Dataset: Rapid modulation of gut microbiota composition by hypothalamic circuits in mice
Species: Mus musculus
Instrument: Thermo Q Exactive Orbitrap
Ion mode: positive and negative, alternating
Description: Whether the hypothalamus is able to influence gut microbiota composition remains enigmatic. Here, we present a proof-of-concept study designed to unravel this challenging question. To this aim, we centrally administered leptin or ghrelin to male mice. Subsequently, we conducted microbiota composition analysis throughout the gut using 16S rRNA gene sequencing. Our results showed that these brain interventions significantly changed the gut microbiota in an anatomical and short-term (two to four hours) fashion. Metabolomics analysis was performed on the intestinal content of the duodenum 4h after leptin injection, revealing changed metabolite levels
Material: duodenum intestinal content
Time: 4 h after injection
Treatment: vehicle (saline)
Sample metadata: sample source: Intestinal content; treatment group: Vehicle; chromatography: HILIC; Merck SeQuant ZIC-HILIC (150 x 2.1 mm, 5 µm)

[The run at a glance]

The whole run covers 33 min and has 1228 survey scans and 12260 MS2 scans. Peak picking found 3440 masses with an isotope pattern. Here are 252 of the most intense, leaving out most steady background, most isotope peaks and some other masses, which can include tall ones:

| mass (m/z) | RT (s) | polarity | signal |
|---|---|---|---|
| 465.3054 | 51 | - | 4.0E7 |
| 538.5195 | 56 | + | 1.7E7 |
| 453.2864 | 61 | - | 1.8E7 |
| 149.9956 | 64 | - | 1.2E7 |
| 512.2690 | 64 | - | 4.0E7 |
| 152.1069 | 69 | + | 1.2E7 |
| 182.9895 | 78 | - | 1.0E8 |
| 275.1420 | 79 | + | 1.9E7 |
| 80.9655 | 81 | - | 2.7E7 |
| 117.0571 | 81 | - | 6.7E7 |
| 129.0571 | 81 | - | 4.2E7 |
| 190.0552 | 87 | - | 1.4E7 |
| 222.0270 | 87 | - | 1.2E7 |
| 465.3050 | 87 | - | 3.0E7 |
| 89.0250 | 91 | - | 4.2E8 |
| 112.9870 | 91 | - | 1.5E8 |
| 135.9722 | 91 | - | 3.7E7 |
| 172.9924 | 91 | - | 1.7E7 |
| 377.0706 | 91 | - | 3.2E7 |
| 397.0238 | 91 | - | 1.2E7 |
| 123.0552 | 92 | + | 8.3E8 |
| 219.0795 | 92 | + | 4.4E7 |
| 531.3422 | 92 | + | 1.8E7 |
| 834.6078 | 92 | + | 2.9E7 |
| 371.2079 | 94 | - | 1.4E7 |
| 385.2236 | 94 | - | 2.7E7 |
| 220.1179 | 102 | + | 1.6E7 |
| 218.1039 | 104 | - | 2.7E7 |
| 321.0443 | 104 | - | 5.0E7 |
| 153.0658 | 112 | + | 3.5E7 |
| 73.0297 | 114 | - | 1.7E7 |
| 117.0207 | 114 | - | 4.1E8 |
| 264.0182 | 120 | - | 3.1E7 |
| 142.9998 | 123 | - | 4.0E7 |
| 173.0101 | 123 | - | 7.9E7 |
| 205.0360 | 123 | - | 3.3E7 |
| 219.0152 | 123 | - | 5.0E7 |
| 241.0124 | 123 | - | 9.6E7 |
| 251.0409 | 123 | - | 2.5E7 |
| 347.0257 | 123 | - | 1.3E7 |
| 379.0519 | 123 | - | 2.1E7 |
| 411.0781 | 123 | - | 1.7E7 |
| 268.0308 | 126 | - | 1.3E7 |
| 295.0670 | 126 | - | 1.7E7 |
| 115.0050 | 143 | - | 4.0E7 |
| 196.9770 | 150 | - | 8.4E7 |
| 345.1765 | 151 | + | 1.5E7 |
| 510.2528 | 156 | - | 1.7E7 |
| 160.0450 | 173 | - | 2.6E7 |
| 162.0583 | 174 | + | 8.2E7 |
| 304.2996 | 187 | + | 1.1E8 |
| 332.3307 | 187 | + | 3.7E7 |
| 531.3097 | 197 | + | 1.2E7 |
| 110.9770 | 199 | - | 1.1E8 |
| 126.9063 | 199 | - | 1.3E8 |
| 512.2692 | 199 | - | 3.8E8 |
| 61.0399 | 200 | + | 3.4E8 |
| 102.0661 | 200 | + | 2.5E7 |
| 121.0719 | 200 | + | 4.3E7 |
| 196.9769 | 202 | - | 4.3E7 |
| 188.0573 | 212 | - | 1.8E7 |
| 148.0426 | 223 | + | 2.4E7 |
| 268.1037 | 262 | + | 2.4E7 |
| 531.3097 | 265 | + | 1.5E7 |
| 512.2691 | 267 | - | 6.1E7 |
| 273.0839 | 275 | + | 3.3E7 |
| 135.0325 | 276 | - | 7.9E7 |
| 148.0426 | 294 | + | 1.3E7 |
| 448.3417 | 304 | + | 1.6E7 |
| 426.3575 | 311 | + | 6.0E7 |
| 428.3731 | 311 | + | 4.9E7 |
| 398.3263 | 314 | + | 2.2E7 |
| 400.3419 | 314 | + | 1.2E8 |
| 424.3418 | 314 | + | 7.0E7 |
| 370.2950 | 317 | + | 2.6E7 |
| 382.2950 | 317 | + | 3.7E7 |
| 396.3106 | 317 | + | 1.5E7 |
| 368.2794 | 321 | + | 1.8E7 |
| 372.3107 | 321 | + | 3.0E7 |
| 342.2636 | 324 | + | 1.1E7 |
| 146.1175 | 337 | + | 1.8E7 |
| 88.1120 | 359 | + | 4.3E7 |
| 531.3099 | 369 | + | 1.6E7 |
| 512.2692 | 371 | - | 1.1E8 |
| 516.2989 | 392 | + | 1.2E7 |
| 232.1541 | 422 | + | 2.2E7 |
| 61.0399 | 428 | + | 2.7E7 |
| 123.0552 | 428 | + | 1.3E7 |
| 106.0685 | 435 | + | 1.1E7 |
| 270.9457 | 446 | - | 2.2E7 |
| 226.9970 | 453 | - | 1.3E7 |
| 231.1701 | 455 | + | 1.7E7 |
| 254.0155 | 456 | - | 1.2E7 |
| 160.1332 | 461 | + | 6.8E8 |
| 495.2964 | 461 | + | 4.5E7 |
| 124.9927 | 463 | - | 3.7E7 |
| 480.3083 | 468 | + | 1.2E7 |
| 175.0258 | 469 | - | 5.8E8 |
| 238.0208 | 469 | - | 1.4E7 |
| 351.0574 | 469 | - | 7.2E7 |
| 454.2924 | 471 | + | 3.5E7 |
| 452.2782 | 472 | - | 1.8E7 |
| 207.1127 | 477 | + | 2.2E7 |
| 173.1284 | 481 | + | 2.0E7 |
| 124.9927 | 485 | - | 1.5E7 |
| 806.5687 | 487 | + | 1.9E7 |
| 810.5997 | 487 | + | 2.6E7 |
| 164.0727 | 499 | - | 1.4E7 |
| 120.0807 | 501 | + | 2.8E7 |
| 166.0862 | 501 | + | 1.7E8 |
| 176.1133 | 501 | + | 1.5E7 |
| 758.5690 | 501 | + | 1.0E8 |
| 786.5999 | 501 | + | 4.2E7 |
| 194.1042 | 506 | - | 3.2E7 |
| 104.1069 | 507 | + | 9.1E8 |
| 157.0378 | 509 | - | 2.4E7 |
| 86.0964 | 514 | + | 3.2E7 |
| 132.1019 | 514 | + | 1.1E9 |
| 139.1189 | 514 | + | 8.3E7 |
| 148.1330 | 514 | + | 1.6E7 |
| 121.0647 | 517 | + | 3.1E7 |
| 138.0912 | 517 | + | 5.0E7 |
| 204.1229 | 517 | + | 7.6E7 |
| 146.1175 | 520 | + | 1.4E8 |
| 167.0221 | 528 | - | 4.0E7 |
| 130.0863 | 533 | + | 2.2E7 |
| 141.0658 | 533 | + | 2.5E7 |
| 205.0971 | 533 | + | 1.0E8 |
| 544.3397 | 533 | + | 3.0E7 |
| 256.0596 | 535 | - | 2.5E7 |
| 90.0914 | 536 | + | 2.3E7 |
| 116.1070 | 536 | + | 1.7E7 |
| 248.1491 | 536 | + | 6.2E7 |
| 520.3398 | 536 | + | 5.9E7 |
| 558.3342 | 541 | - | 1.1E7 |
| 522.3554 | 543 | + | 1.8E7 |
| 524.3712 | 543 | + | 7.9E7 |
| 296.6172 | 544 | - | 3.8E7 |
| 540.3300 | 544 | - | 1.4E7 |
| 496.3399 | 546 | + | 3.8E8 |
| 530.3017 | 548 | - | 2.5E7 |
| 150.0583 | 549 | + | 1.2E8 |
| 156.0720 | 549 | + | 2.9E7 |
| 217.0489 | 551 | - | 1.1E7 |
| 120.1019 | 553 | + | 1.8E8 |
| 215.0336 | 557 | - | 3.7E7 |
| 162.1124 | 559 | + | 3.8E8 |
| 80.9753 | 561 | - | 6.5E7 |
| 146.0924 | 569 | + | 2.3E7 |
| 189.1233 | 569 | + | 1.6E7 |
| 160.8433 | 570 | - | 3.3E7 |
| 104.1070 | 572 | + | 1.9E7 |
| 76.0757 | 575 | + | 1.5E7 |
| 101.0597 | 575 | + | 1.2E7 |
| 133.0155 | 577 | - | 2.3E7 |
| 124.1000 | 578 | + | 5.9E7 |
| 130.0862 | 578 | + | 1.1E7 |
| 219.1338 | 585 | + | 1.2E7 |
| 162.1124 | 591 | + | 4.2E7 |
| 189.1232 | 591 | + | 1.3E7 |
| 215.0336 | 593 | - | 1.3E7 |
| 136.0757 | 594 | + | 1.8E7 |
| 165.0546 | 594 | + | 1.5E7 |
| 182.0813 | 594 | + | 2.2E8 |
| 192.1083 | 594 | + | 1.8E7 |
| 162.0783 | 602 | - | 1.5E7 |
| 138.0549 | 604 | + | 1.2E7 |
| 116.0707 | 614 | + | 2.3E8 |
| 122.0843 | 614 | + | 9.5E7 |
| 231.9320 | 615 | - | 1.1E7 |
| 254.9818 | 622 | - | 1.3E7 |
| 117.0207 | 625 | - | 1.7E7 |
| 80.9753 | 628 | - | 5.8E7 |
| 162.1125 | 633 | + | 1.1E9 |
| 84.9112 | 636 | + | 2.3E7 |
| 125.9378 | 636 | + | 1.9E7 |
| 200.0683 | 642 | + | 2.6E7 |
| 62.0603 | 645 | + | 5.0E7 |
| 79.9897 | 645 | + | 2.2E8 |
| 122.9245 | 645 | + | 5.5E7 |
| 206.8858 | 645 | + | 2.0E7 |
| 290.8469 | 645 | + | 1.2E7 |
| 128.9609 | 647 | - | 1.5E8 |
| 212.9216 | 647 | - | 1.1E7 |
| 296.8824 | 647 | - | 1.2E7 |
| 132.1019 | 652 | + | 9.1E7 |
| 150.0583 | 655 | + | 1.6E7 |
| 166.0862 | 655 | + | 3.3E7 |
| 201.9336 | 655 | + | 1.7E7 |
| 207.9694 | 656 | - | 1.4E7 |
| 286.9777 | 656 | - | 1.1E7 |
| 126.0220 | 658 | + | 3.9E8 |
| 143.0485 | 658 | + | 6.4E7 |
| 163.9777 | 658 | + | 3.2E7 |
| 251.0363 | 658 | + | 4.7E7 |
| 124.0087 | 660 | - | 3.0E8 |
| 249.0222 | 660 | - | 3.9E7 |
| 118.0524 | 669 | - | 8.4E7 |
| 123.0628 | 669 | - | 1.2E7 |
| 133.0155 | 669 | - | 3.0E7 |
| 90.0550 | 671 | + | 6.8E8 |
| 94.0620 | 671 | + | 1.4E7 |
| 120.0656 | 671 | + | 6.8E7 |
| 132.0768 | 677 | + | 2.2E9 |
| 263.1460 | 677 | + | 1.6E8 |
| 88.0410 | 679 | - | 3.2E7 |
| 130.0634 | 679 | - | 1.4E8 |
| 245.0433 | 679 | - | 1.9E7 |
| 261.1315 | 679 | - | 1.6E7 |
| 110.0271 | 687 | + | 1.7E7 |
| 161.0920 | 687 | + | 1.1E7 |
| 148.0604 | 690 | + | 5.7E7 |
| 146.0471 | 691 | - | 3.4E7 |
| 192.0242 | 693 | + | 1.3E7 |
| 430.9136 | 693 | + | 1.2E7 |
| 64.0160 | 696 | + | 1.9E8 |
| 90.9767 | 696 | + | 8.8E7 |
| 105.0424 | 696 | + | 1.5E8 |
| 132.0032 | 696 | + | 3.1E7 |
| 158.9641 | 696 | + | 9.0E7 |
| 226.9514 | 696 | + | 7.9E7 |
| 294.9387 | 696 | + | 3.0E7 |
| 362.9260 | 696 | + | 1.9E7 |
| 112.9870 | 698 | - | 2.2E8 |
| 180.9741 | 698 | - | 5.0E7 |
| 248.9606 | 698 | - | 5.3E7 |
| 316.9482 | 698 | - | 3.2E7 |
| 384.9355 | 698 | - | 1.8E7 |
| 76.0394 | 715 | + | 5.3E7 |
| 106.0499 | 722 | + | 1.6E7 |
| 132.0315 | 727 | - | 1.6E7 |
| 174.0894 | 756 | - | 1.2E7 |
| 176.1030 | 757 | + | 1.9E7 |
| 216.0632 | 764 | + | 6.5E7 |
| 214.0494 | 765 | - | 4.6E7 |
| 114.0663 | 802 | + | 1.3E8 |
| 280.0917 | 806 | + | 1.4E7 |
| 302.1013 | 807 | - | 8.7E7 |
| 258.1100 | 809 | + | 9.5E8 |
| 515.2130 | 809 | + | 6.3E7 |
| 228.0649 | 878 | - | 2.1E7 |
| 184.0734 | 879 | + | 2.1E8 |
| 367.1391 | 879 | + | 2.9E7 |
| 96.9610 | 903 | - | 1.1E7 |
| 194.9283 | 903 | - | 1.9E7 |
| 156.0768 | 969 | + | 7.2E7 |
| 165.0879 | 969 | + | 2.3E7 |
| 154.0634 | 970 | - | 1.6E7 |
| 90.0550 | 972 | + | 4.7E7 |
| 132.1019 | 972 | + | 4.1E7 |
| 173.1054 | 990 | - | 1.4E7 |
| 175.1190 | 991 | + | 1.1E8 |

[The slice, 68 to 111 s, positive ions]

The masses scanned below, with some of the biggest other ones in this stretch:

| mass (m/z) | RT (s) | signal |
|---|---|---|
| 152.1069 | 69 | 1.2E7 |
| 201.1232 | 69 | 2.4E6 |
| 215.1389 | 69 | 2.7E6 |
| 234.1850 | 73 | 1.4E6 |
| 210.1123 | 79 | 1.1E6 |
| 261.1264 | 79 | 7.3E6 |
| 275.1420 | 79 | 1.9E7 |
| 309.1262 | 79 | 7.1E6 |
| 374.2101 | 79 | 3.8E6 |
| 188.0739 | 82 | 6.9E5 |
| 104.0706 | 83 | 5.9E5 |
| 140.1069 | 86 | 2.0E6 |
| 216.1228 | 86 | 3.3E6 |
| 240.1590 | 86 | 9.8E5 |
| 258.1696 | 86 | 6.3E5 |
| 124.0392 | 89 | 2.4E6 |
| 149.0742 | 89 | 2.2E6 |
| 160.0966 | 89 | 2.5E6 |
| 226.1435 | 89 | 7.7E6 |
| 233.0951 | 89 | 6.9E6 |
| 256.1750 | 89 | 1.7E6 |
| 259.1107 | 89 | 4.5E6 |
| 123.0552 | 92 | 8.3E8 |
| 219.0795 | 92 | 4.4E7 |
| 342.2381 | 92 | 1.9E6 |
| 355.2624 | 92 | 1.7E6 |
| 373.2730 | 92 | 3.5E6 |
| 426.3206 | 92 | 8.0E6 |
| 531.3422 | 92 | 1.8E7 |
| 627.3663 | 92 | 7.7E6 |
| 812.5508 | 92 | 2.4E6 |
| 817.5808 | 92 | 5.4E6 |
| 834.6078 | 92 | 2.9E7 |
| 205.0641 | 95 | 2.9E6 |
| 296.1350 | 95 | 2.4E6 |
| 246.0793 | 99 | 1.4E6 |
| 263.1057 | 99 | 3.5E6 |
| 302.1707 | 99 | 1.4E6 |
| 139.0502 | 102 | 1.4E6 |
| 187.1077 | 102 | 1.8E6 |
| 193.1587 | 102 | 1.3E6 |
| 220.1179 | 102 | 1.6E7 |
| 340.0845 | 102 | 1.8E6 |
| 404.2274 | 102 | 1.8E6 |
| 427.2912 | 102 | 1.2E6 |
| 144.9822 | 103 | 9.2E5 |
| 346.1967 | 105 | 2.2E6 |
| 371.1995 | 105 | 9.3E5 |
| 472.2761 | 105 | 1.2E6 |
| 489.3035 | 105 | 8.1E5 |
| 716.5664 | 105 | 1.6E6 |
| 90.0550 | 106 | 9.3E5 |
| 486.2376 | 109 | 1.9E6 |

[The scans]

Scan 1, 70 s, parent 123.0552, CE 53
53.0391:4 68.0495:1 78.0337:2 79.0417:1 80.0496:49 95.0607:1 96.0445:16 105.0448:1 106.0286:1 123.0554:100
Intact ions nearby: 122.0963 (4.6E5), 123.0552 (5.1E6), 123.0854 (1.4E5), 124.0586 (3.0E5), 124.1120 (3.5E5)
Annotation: Nicotinamide, C6H6N2O, [M+H]+, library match (level 2). SMILES n1cccc(C(N)=O)c1. Belongs to Organoheterocyclic compounds / Pyridines and derivatives.
Annotated peaks:
- 53.0391 = C4H5+ loss of C2H2N2O
- 68.0495 = C4H6N+ loss of C2HNO
- 78.0337 = C5H4N+ loss of CH3NO
- 80.0496 = C5H6N+ loss of HNCO
- 96.0445 = C5H6NO+ loss of HCN
- 105.0448 = C6H5N2+ loss of H2O
- 106.0286 = C6H4NO+ loss of NH3
- 123.0554 = C6H7N2O+ precursor

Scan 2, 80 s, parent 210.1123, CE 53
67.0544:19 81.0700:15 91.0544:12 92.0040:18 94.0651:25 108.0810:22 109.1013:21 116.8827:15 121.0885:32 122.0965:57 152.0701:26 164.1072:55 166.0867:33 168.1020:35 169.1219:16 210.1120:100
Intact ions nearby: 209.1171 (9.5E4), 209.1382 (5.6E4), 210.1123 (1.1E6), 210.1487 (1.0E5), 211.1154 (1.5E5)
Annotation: Ion formula C11H16NO3+; adduct and structure open. (p = 0.99).
Annotated peaks:
- 67.0544 = C5H7+
- 81.0700 = C6H9+
- 91.0544 = C7H7+
- 94.0651 = C6H8N+
- 108.0810 = C7H10N+
- 109.1013 = C8H13+
- 121.0885 = C8H11N+•
- 122.0965 = C8H12N+ loss of C3H4O3
- 152.0701 = C8H10NO2+ loss of C3H6O
- 164.1072 = C10H14NO+ loss of CH2O2
- 166.0867 = C9H12NO2+ loss of C2H4O
- 168.1020 = C9H14NO2+ loss of C2H2O
- 210.1120 = C11H16NO3+ precursor

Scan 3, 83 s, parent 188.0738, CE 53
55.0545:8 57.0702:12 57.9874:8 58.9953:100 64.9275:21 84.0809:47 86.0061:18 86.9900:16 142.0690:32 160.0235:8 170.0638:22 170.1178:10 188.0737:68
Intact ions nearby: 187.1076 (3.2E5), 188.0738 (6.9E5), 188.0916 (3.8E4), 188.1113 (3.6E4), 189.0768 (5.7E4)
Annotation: Ion formula C8H14NO2S+; adduct and structure open. (p = 1.00).
Annotated peaks:
- 55.0545 = C4H7+
- 57.0702 = C4H9+
- 58.9953 = C2H3S+
- 84.0809 = C5H10N+
- 86.0061 = C3H4NS+
- 86.9900 = C3H3OS+
- 142.0690 = C7H12NS+ loss of CH2O2
- 170.0638 = C8H12NOS+ loss of H2O
- 188.0737 = C8H14NO2S+ precursor

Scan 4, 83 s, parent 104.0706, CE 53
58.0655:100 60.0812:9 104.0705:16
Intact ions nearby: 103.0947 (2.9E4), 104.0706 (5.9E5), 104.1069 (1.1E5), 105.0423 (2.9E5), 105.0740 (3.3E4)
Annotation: Ion formula C4H10NO2+; adduct and structure open. (p = 1.00). Class: Carboxylic acids and derivatives.
Annotated peaks:
- 58.0655 = C3H8N+ loss of CH2O2
- 60.0812 = C3H10N+ loss of CO2
- 104.0705 = C4H10NO2+ precursor
Candidates for C4H9NO2 [M+H]+, with the chance of each:
- Dimethylglycine, CN(C)CC(=O)O (0.07)
- N-Ethylglycine, CCNCC(=O)O (0.06)
- 2-aminobutyric acid, CCC(N)C(=O)O (0.05)
- 3-amino-1-hydroxybutan-2-one, CC(N)C(=O)CO (0.04)
- something else (0.78)

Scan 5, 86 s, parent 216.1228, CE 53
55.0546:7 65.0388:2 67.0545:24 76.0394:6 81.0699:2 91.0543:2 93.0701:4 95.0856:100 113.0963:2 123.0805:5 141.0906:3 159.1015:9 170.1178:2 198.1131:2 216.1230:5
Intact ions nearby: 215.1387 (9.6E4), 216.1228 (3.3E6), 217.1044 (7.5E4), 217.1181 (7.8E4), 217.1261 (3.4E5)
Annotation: Ion formula C10H18NO4+; adduct and structure open. (p = 1.00).
Annotated peaks:
- 55.0546 = C4H7+
- 67.0545 = C5H7+
- 76.0394 = C2H6NO2+
- 93.0701 = C7H9+
- 95.0856 = C7H11+
- 123.0805 = C8H11O+ loss of C2H7NO3
- 159.1015 = C8H15O3+ loss of C2H3NO
- 216.1230 = C10H18NO4+ precursor

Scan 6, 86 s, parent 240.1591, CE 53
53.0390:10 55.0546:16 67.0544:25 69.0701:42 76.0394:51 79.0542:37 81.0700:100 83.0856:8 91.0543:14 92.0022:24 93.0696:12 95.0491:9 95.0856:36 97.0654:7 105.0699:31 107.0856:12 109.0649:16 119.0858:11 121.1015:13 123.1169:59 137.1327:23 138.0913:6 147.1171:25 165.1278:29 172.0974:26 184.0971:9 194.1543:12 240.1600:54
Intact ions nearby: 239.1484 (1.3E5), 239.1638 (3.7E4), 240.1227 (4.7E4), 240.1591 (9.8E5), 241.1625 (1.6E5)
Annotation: Ion formula C13H22NO3+; adduct and structure open. (p = 0.99). Class: Carboxylic acids and derivatives.
Annotated peaks:
- 53.0390 = C4H5+
- 55.0546 = C4H7+
- 67.0544 = C5H7+
- 69.0701 = C5H9+
- 76.0394 = C2H6NO2+
- 79.0542 = C6H7+
- 81.0700 = C6H9+
- 83.0856 = C6H11+
- 91.0543 = C7H7+
- 93.0696 = C7H9+
- 95.0491 = C6H7O+
- 95.0856 = C7H11+
- 97.0654 = C6H9O+
- 105.0699 = C8H9+
- 107.0856 = C8H11+
- 109.0649 = C7H9O+
- 119.0858 = C9H11+
- 121.1015 = C9H13+
- 123.1169 = C9H15+
- 137.1327 = C10H17+
- 138.0913 = C8H12NO+
- 147.1171 = C11H15+ loss of C2H7NO3
- 165.1278 = C11H17O+ loss of C2H5NO2
- 172.0974 = C8H14NO3+ loss of C5H8
- 184.0971 = C9H14NO3+ loss of C4H8
- 194.1543 = C12H20NO+ loss of CH2O2
- 240.1600 = C13H22NO3+ precursor

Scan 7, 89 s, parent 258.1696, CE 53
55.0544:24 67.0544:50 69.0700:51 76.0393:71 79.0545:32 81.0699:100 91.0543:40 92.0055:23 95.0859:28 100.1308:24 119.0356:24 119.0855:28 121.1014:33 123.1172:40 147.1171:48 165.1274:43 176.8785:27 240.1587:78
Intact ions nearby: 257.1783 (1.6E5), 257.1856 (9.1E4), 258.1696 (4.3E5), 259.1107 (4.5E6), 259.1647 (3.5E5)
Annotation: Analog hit: 3-hydroxyundecanoyl glycine | CCCCCCCCC(O)CC(=O)NCC(=O)O | [M+H]+ | delta -2.0157 | -H2. Formula C13H23NO4, [M+H]+. Treat the relationship as a lead only.
Annotated peaks:
- 55.0544 = C4H7+
- 67.0544 = C5H7+
- 69.0700 = C5H9+
- 76.0393 = C2H6NO2+
- 79.0545 = C6H7+
- 81.0699 = C6H9+
- 91.0543 = C7H7+
- 95.0859 = C7H11+
- 119.0855 = C9H11+
- 121.1014 = C9H13+
- 123.1172 = C9H15+
- 147.1171 = C11H15+
- 165.1274 = C11H17O+ loss of C2H7NO3
- 240.1587 = C13H22NO3+ loss of H2O

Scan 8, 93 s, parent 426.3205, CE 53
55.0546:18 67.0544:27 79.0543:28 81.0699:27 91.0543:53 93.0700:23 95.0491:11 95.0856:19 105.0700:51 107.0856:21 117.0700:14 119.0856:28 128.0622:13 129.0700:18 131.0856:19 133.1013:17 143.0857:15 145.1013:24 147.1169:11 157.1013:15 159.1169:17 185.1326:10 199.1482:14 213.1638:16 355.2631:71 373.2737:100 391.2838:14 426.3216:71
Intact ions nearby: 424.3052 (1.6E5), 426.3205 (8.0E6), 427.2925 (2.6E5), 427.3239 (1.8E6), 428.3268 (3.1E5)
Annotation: Level 2: cholic acid | C24H40O5 | [M+NH4]+ | CC(CCC(=O)O)C1CCC2C3C(O)CC4CC(O)CCC4(C)C3CC(O)C12C. Belongs to Lipids and lipid-like molecules > Steroids and steroid derivatives.
Annotated peaks:
- 55.0546 = C4H7+
- 67.0544 = C5H7+
- 79.0543 = C6H7+
- 81.0699 = C6H9+
- 91.0543 = C7H7+
- 93.0700 = C7H9+
- 95.0856 = C7H11+
- 105.0700 = C8H9+
- 107.0856 = C8H11+
- 117.0700 = C9H9+
- 119.0856 = C9H11+
- 131.0856 = C10H11+
- 133.1013 = C10H13+
- 143.0857 = C11H11+
- 145.1013 = C11H13+
- 147.1169 = C11H15+
- 157.1013 = C12H13+
- 159.1169 = C12H15+
- 185.1326 = C14H17+
- 199.1482 = C15H19+
- 213.1638 = C16H21+
- 355.2631 = C24H35O2+
- 373.2737 = C24H37O3+ loss of 2 H2O + NH3
- 391.2838 = C24H39O4+ loss of H2O + NH3
- 426.3216 = C24H44NO5+ precursor

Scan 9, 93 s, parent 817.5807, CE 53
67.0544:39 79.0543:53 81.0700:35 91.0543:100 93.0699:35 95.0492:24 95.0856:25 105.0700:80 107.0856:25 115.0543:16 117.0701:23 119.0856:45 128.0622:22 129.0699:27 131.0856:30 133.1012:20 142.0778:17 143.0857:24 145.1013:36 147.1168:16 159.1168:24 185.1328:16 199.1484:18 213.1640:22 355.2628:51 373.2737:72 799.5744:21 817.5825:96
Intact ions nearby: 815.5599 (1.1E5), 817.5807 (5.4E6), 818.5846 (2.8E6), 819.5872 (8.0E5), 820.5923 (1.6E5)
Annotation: Elutes with scan 8, and the two masses fit one molecule, C24H40O5, as [M+NH4]+ there and [2M+H]+ here. So this ion is probably C48H81O10+.
Annotated peaks:
- 67.0544 = C5H7+
- 79.0543 = C6H7+
- 81.0700 = C6H9+
- 91.0543 = C7H7+
- 93.0699 = C7H9+
- 95.0492 = C6H7O+
- 95.0856 = C7H11+
- 105.0700 = C8H9+
- 107.0856 = C8H11+
- 115.0543 = C9H7+
- 117.0701 = C9H9+
- 119.0856 = C9H11+
- 128.0622 = C10H8+•
- 129.0699 = C10H9+
- 131.0856 = C10H11+
- 133.1012 = C10H13+
- 142.0778 = C11H10+•
- 143.0857 = C11H11+
- 145.1013 = C11H13+
- 147.1168 = C11H15+
- 159.1168 = C12H15+
- 185.1328 = C14H17+
- 199.1484 = C15H19+
- 213.1640 = C16H21+
- 355.2628 = C24H35O2+
- 373.2737 = C24H37O3+
- 799.5744 = C48H79O9+ loss of H2O
- 817.5825 = C48H81O10+ precursor

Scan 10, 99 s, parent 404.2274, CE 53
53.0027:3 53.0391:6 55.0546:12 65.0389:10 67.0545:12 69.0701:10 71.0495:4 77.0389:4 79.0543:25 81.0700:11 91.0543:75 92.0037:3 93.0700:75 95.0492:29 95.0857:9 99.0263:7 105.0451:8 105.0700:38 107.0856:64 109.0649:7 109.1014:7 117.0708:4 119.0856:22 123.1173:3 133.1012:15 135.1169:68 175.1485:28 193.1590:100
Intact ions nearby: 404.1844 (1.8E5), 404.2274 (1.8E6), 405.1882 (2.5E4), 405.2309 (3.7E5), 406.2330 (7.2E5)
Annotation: Ion C19H34NO8+, likely [M+NH4]+ of C19H30O8; structure open. (p = 0.94).
Annotated peaks:
- 53.0391 = C4H5+
- 55.0546 = C4H7+
- 65.0389 = C5H5+
- 67.0545 = C5H7+
- 69.0701 = C5H9+
- 79.0543 = C6H7+
- 81.0700 = C6H9+
- 91.0543 = C7H7+
- 93.0700 = C7H9+
- 95.0492 = C6H7O+
- 95.0857 = C7H11+
- 105.0700 = C8H9+
- 107.0856 = C8H11+
- 109.0649 = C7H9O+
- 109.1014 = C8H13+
- 117.0708 = C9H9+
- 119.0856 = C9H11+
- 133.1012 = C10H13+
- 135.1169 = C10H15+
- 175.1485 = C13H19+
- 193.1590 = C13H21O+

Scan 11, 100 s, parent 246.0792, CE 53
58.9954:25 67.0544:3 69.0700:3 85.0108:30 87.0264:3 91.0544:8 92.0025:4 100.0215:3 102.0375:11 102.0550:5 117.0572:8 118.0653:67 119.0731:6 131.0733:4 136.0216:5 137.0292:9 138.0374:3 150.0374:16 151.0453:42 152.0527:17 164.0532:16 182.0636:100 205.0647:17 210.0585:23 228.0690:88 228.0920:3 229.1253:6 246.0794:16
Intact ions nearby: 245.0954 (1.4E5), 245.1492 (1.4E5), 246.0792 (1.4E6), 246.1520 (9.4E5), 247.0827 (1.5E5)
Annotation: Best ion formula, uncertain: C10H16NO4S+. (p = 0.68).
Annotated peaks:
- 58.9954 = C2H3S+
- 85.0108 = C4H5S+
- 91.0544 = C7H7+
- 102.0375 = C4H8NS+
- 102.0550 = C4H8NO2+
- 118.0653 = C8H8N+
- 136.0216 = C7H6NS+
- 150.0374 = C8H8NS+
- 151.0453 = C8H9NS+•
- 152.0527 = C8H10NS+ loss of C2H6O4
- 164.0532 = C9H10NS+
- 182.0636 = C9H12NOS+ loss of CH2O2 + H2O
- 210.0585 = C10H12NO2S+ loss of 2 H2O
- 228.0690 = C10H14NO3S+ loss of H2O
- 246.0794 = C10H16NO4S+ precursor

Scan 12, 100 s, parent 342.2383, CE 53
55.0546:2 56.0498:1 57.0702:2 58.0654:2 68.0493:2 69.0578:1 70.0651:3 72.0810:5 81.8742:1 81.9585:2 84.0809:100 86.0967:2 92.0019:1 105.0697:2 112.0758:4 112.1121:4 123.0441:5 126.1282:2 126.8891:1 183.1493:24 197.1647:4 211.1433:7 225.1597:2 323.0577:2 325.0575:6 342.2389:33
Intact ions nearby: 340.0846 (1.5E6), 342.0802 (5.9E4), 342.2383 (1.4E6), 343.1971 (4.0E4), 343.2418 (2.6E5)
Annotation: Fragments with one fitting formula: 123.0441 C7H7O2+, 84.0809 C5H10N+. Commonly read as 84.0809 (lysine or pipecolate immonium), though other structures fit. Ranked ion formulas (unconfirmed): C17H32N3O4+, score 0.50. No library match.

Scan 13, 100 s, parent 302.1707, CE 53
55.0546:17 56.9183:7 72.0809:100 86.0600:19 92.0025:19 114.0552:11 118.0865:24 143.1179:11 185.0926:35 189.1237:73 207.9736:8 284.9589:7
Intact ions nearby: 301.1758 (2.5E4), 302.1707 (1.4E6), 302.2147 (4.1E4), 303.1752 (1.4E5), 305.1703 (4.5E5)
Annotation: Ion C13H24N3O5+, likely [M+H]+ of C13H23N3O5; structure open. (p = 0.96).
Annotated peaks:
- 55.0546 = C4H7+
- 72.0809 = C4H10N+
- 86.0600 = C4H8NO+
- 114.0552 = C5H8NO2+
- 118.0865 = C5H12NO2+
- 143.1179 = C7H15N2O+
- 185.0926 = C8H13N2O3+
- 189.1237 = C8H17N2O3+
Candidates for C13H23N3O5 [M+H]+, with the chance of each:
- CC(=O)NC(C)C(=O)NC(C)C(=O)NC(C(=O)O)C(C)C (in silico) (0.14)
- something else (0.86)

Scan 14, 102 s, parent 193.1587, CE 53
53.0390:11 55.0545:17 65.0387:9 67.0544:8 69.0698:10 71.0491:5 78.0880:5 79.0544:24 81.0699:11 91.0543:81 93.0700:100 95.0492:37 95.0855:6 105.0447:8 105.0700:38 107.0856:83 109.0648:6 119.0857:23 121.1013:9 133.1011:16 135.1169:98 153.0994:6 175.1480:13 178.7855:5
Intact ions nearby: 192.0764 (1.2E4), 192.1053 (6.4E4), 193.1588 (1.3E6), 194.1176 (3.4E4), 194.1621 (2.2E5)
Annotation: Comes out with scan 10, whose fragments include this mass, so it may be a piece formed before the scan. Going by this scan only: Ion formula C13H21O+; adduct and structure open. (p = 0.99).
Annotated peaks:
- 53.0390 = C4H5+
- 55.0545 = C4H7+
- 65.0387 = C5H5+
- 67.0544 = C5H7+
- 69.0698 = C5H9+
- 71.0491 = C4H7O+
- 79.0544 = C6H7+
- 81.0699 = C6H9+
- 91.0543 = C7H7+
- 93.0700 = C7H9+
- 95.0492 = C6H7O+ loss of C7H14
- 95.0855 = C7H11+ loss of C6H10O
- 105.0700 = C8H9+ loss of C5H12O
- 107.0856 = C8H11+ loss of C5H10O
- 109.0648 = C7H9O+ loss of C6H12
- 119.0857 = C9H11+ loss of C4H10O
- 121.1013 = C9H13+ loss of C4H8O
- 133.1011 = C10H13+ loss of C3H8O
- 135.1169 = C10H15+ loss of C3H6O
- 175.1480 = C13H19+ loss of H2O

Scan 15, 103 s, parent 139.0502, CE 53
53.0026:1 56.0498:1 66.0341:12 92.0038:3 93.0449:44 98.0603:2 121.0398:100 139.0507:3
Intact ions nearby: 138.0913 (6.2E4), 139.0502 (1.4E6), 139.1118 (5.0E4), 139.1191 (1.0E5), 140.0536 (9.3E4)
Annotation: Likely Urocanic acid, O=C(O)C=Cc1cnc[nH]1 or a close isomer (C6H6N2O2, [M+H]+). (p = 0.73). Class: Azoles.
Annotated peaks:
- 66.0341 = C4H4N+ loss of C2H3NO2
- 93.0449 = C5H5N2+ loss of CH2O2
- 121.0398 = C6H5N2O+ loss of H2O
- 139.0507 = C6H7N2O2+ precursor
Candidates for C6H6N2O2 [M+H]+, with the chance of each:
- Urocanic acid, O=C(O)C=Cc1cnc[nH]1 (0.39)
- something else (0.61)

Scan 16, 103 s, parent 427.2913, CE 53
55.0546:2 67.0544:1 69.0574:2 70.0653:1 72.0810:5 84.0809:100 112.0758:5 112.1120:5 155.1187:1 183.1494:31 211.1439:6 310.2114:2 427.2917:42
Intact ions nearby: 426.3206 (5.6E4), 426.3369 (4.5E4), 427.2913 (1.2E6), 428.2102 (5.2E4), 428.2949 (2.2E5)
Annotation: Ranked ion formulas (unconfirmed): C21H39N4O5+, score 0.86. Top candidate: [M+H]+ of C21H38N4O5. Under C21H39N4O5+: peaks explained: 211.1439 C11H19N2O2+, 183.1494 C10H19N2O+, 112.1120 C7H14N+, 112.0758 C6H10NO+, 84.0809 C5H10N+, 72.0810 C4H10N+. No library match.

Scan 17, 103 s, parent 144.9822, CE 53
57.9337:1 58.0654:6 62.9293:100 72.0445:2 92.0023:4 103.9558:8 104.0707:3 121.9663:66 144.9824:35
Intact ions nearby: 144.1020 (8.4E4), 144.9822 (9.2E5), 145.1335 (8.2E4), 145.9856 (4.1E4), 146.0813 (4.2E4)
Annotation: Likely inorganic or metal-containing ion. (p = 0.80)

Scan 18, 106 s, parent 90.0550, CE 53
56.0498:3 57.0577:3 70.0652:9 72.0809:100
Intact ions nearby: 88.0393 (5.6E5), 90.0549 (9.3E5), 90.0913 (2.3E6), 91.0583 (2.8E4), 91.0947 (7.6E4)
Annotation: Ion formula C3H8NO2+; adduct and structure open. Some main peaks are unassigned, so the spectrum may be mixed. The spectrum may be mixed.

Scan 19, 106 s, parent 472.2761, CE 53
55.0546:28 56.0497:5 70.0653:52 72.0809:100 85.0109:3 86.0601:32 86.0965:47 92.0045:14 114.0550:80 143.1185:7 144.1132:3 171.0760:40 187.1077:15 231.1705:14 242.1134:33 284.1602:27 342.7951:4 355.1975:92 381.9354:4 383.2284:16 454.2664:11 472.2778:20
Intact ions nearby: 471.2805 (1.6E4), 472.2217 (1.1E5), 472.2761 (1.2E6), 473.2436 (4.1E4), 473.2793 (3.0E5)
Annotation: Neutral losses: H2O to 454.2664. Fragments with one fitting formula: 143.1185 C7H15N2O+, 114.0550 C5H8NO2+, 86.0965 C5H12N+, 86.0601 C4H8NO+, 72.0809 C4H10N+, 70.0653 C4H8N+, 56.0497 C3H6N+, 55.0546 C4H7+. Commonly read as 86.0965 (leucine or isoleucine immonium), 70.0653 (proline immonium), though other structures fit. Ranked ion formulas (unconfirmed): C21H38N5O7+, score 0.43. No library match.

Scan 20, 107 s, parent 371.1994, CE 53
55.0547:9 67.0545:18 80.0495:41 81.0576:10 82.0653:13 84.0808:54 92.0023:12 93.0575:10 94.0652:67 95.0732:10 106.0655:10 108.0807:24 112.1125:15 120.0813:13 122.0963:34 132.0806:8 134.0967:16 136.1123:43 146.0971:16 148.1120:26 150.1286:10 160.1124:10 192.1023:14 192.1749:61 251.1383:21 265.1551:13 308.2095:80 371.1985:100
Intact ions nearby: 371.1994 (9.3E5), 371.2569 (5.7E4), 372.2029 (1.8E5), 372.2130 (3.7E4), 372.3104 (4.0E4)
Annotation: Ranked ion formulas (unconfirmed): C18H31N2O4S+, score 0.65. Top candidate: [M+H]+ of C18H30N2O4S. Under C18H31N2O4S+: peaks explained: 265.1551 C14H21N2O3+, 192.1749 C13H22N+, 192.1023 C11H14NO2+, 160.1124 C11H14N+, 150.1286 C10H16N+, 148.1120 C10H14N+, 146.0971 C10H12N+, 136.1123 C9H14N+, 134.0967 C9H12N+, 132.0806 C9H10N+, 122.0963 C8H12N+, 120.0813 C8H10N+, 112.1125 C7H14N+, 108.0807 C7H10N+, 106.0655 C7H8N+, 94.0652 C6H8N+, 84.0808 C5H10N+, 82.0653 C5H8N+, 80.0495 C5H6N+, 67.0545 C5H7+, 55.0547 C4H7+. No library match.

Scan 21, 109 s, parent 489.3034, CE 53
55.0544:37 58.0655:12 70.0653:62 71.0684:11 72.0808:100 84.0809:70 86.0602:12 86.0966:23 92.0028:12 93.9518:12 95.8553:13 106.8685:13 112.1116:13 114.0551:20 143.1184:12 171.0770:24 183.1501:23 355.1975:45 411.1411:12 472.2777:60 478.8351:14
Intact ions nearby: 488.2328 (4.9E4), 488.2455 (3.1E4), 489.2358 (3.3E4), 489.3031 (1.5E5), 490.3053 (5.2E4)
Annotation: Neutral losses: NH3 to 472.2777. Fragments with one fitting formula: 171.0770 C7H11N2O3+, 143.1184 C7H15N2O+, 114.0551 C5H8NO2+, 86.0966 C5H12N+, 86.0602 C4H8NO+, 84.0809 C5H10N+, 72.0808 C4H10N+, 70.0653 C4H8N+, 58.0655 C3H8N+, 55.0544 C4H7+. Commonly read as 86.0966 (leucine or isoleucine immonium), 84.0809 (lysine or pipecolate immonium), 70.0653 (proline immonium), though other structures fit. Ranked ion formulas (unconfirmed): C21H41N6O7+, score 0.39. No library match.

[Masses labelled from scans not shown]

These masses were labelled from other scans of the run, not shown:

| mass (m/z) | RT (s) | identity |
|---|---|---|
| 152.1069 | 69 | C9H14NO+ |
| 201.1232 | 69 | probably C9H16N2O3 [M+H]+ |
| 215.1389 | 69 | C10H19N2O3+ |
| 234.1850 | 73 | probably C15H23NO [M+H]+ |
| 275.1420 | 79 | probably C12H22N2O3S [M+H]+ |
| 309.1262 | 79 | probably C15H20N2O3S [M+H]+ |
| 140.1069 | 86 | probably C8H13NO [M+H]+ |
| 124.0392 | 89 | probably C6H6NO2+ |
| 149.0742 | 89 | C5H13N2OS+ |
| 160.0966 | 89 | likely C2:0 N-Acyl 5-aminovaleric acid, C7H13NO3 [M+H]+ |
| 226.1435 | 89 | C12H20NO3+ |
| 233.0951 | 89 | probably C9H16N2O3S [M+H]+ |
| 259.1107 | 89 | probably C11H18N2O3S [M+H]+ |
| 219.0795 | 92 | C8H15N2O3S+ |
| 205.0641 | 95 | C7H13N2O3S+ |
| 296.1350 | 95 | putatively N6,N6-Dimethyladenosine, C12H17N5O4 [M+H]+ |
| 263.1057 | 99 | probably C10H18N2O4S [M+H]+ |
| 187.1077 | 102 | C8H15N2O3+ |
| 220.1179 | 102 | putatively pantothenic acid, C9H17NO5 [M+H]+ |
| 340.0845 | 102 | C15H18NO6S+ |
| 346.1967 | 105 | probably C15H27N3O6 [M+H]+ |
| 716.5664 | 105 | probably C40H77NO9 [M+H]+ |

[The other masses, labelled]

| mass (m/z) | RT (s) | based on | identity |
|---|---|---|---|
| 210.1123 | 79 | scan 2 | C11H16NO3+ |
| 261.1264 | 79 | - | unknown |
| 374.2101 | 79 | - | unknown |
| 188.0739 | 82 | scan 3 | C8H14NO2S+ |
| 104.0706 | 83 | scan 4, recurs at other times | C4H10NO2+ (perhaps background, or a peak's tail) |
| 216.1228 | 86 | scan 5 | C10H18NO4+ |
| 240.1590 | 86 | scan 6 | C13H22NO3+ |
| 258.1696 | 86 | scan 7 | probably C13H23NO4 [M+H]+ |
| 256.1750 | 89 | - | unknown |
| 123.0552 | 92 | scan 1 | putatively Nicotinamide, C6H6N2O [M+H]+ |
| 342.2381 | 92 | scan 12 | unknown |
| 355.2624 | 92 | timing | probably an in-source fragment of the molecule that gives 426.3206 (putatively cholic acid) |
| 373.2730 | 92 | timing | probably [M+H-2H2O]+ of the molecule that gives 426.3206 (putatively cholic acid) |
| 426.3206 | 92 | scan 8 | putatively cholic acid, C24H40O5 [M+NH4]+ |
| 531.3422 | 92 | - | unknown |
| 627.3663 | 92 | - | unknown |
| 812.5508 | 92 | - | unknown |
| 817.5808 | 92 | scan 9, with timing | probably [2M+H]+ of the molecule that gives 426.3206 (putatively cholic acid) |
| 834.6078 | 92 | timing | probably [2M+NH4]+ of the molecule that gives 426.3206 (putatively cholic acid) |
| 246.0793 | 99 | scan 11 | tentatively C10H16NO4S+ |
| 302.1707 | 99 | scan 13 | probably C13H23N3O5 [M+H]+ |
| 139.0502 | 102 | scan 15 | likely Urocanic acid or an isomer, C6H6N2O2 [M+H]+ |
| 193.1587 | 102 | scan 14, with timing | C13H21O+, probably an in-source fragment of the molecule that gives 404.2274 (C19H30O8) |
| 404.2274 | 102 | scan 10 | probably C19H30O8 [M+NH4]+ |
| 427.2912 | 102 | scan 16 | unknown |
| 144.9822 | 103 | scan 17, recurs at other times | probably an inorganic or metal-containing ion (perhaps background, or a peak's tail) |
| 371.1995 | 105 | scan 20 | unknown |
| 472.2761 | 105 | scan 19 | unknown |
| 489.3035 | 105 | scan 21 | unknown |
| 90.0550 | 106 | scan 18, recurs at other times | probably C3H8NO2+ (the spectrum may be mixed) (perhaps background, or a peak's tail) |
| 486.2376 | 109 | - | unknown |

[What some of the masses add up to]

- At 92 s, 5 masses probably come from one molecule, putatively cholic acid (C24H40O5): 426.3206 [M+NH4]+, 373.2730 [M+H-2H2O]+, 817.5808 [2M+H]+, 834.6078 [2M+NH4]+ and 355.2624 fragment.
- At 102 s, 2 masses probably come from one molecule, C19H30O8: 404.2274 [M+NH4]+ and 193.1587 fragment.